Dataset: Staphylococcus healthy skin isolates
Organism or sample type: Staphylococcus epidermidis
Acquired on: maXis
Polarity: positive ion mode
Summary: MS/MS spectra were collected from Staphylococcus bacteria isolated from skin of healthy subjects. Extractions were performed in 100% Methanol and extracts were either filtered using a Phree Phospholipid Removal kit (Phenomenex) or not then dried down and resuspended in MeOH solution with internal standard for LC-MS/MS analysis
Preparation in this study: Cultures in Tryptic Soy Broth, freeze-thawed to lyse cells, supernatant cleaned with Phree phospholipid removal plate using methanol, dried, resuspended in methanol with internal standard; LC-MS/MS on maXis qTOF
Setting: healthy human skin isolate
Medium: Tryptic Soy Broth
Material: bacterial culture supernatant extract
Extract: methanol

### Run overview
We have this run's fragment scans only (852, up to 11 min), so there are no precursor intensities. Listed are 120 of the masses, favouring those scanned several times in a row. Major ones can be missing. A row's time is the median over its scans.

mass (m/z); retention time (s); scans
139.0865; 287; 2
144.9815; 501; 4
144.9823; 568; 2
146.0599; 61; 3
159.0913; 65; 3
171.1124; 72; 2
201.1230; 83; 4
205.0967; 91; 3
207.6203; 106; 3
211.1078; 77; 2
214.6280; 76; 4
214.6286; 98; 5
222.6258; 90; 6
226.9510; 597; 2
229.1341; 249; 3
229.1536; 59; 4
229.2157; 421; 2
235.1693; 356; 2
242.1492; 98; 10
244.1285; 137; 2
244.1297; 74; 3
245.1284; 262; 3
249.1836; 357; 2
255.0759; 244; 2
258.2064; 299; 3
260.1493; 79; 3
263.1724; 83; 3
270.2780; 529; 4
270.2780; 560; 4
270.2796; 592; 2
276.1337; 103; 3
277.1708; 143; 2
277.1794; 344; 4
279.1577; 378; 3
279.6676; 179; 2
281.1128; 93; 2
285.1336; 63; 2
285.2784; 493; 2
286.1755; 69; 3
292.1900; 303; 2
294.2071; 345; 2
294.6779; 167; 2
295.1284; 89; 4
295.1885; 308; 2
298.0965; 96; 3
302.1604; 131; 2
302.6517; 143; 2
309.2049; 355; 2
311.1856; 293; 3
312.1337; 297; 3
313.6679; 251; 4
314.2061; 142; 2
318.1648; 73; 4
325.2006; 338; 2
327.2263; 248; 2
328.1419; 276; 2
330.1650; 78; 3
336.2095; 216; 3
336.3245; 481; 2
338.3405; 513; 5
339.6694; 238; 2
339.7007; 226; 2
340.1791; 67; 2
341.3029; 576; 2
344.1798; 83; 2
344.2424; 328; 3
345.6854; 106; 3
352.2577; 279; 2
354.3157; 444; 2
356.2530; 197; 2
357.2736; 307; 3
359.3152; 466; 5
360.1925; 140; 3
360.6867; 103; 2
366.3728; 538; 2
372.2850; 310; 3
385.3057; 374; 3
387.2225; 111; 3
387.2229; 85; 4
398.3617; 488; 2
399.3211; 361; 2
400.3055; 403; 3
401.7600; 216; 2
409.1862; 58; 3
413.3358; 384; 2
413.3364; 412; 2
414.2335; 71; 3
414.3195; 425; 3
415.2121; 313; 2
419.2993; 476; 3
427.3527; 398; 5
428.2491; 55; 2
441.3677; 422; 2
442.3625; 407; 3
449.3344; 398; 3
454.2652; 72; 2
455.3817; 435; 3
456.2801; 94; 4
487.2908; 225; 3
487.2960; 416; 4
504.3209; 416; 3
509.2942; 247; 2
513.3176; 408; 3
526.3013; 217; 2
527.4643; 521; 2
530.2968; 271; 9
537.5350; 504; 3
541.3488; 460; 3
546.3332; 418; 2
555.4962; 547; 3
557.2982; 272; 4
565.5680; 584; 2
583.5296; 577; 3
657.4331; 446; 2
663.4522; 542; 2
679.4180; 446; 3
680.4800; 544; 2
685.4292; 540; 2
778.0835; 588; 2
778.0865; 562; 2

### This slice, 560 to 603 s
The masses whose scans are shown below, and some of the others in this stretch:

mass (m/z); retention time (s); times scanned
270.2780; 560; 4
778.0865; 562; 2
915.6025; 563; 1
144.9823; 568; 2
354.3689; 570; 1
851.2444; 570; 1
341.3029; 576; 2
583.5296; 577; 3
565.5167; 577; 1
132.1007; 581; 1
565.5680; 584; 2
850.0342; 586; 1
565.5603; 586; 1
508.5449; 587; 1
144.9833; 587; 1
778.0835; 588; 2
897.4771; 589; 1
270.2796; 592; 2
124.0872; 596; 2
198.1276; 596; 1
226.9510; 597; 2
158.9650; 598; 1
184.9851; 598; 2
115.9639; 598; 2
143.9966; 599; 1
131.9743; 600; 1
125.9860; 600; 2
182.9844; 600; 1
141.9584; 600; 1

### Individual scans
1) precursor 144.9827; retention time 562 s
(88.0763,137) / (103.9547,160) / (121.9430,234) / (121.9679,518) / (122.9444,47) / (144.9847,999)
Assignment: The ion is C5H2N2NaS+.

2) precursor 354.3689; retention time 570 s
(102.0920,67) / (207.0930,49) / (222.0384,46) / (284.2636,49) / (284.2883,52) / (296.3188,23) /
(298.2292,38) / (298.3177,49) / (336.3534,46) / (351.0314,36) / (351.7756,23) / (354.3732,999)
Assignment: Best ion formula, uncertain: C23H48NO+. This scan alone may not settle the call.

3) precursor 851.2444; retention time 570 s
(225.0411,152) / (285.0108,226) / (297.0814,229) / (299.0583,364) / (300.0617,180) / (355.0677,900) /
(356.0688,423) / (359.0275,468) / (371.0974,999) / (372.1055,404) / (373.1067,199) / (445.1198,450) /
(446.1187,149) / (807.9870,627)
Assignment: Likely siloxane background ion.

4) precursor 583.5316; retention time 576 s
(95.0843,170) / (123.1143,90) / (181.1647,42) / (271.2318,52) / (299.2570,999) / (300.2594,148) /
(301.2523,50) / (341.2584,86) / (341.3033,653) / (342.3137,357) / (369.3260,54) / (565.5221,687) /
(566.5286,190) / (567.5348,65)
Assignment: Best ion formula, uncertain: C36H71O5+.
Fragment ions: m/z 95.0843 C7H11+; m/z 299.2570 C18H35O3+; m/z 301.2523 C21H33O+; m/z 341.3033 C21H41O3+; m/z 565.5221 C36H69O4+ loss of H2O

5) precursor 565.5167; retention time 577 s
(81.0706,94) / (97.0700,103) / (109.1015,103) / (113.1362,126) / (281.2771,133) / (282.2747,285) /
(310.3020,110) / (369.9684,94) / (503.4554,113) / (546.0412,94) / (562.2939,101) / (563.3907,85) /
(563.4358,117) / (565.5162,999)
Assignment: The ion is C36H69O4+. This ion alone may not settle the call.

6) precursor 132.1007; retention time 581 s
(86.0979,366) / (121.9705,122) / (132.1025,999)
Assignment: Ion C6H14NO2+, likely [M+H]+ of C6H13NO2; structure open. This scan alone may not settle the call.
Fragment ions: m/z 86.0979 C5H12N+ loss of CH2O2; m/z 132.1025 C6H14NO2+ (precursor)
Possible structures for C6H13NO2 [M+H]+ (probability): Isoleucine, CCC(C)C(N)C(=O)O: 0.27; Leucine, CC(C)CC(N)C(=O)O: 0.05; other: 0.68

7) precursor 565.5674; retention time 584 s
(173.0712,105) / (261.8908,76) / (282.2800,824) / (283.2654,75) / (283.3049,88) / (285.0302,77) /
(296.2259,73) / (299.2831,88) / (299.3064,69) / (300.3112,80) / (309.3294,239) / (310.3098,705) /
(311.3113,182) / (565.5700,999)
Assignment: [M+H]+ of C36H72N2O2; a weak lead is N-[2-(hexadecanoylamino)ethyl]octadecanamide, CCCCCCCCCCCCCCCCCC(=O)NCCNC(=O)CCCCCCCCCCCCCCC or something close to it. This scan alone may not settle the call.
Fragment ions: m/z 282.2800 C18H36NO+; m/z 283.2654 C18H35O2+; m/z 299.3064 C18H39N2O+; m/z 309.3294 C20H41N2+; m/z 310.3098 C20H40NO+; m/z 565.5700 C36H73N2O2+ (precursor)

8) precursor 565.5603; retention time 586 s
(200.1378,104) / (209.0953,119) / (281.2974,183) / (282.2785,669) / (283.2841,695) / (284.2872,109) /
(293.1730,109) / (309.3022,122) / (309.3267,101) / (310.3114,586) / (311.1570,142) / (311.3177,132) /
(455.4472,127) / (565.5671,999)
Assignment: The ion is C36H73N2O2+. This scan alone may not settle the call.
Fragment ions: m/z 281.2974 C18H37N2+; m/z 282.2785 C18H36NO+; m/z 309.3267 C20H41N2+; m/z 310.3114 C20H40NO+; m/z 565.5671 C36H73N2O2+ (precursor)

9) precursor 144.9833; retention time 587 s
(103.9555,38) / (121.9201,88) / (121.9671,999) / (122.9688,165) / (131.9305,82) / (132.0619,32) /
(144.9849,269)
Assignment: Best ion formula, uncertain: C5H2N2NaS+. This scan alone may not settle the call. Some main peaks are unassigned, so the spectrum may be mixed.

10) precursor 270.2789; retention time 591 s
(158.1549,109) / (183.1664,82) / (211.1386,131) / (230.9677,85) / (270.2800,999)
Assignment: Best ion formula, uncertain: C17H36NO+.

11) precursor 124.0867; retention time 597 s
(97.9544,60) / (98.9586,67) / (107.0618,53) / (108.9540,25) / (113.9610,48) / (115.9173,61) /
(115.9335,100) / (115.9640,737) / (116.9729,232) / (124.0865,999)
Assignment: Best ion formula, uncertain: C6H10N3+.

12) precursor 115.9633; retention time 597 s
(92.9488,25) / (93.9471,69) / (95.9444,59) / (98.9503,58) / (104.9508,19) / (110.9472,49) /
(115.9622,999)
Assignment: Likely inorganic or metal-containing ion. This scan alone may not settle the call.

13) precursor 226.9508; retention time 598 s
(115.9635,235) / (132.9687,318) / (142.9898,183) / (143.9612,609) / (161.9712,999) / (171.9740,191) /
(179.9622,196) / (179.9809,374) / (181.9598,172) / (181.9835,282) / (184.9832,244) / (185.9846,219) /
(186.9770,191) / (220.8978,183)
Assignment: Likely salt cluster ion. This scan alone may not settle the call.

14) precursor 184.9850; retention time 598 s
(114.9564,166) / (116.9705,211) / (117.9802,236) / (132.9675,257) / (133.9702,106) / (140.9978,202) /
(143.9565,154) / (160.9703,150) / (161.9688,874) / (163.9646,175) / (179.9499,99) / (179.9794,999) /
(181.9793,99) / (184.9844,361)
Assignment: Likely inorganic or metal-containing ion.

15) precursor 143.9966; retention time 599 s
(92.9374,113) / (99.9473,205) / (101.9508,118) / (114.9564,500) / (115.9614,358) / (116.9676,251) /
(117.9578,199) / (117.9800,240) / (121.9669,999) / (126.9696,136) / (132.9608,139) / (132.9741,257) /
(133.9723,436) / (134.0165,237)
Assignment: Likely inorganic or metal-containing ion. This scan alone may not settle the call.

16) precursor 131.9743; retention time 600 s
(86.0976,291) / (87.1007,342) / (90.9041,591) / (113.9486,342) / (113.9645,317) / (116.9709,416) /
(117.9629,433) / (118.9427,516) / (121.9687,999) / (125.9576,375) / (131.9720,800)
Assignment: Likely inorganic or metal-containing ion. This scan alone may not settle the call.

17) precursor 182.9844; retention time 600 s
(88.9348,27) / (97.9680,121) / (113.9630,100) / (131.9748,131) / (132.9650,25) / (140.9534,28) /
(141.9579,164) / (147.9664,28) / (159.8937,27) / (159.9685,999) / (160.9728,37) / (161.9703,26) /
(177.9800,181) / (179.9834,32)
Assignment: Likely inorganic or metal-containing ion.

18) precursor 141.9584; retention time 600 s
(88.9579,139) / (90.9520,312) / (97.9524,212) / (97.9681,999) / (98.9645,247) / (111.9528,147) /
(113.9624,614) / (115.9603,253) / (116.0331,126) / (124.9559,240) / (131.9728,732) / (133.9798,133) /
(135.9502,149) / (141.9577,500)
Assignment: Likely inorganic or metal-containing ion. This scan alone may not settle the call.

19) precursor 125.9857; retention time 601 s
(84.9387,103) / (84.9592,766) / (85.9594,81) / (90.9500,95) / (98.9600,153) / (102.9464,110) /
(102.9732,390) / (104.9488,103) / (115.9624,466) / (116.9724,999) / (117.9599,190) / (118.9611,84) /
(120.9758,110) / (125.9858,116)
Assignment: Likely inorganic or metal-containing ion.

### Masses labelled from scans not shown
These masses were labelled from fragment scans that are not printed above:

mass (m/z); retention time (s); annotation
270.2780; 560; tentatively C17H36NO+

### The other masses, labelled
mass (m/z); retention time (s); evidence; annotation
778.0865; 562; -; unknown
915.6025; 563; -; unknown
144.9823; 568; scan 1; probably C5H2N2NaS+
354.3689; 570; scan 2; tentatively C23H48NO+
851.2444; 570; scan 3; probably a siloxane background ion
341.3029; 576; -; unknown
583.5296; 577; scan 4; tentatively C36H71O5+
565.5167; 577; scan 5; probably C36H69O4+
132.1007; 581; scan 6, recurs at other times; probably C6H13NO2 [M+H]+ (perhaps background, or a peak's tail)
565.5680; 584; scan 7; tentatively N-[2-(hexadecanoylamino)ethyl]octadecanamide or an isomer, C36H72N2O2 [M+H]+, usually a lab contaminant
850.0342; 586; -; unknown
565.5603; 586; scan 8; probably C36H73N2O2+
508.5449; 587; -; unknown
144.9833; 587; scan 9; tentatively C5H2N2NaS+ (the spectrum may be mixed)
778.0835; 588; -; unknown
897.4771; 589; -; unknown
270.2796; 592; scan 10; tentatively C17H36NO+
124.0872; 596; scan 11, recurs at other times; tentatively C6H10N3+ (perhaps background, or a peak's tail)
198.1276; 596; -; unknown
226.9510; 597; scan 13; probably a salt cluster ion
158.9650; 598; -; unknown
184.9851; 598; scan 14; probably an inorganic or metal-containing ion
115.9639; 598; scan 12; probably an inorganic or metal-containing ion
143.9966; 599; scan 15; probably an inorganic or metal-containing ion
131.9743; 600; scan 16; probably an inorganic or metal-containing ion
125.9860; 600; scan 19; probably an inorganic or metal-containing ion
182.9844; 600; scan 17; probably an inorganic or metal-containing ion
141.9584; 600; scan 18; probably an inorganic or metal-containing ion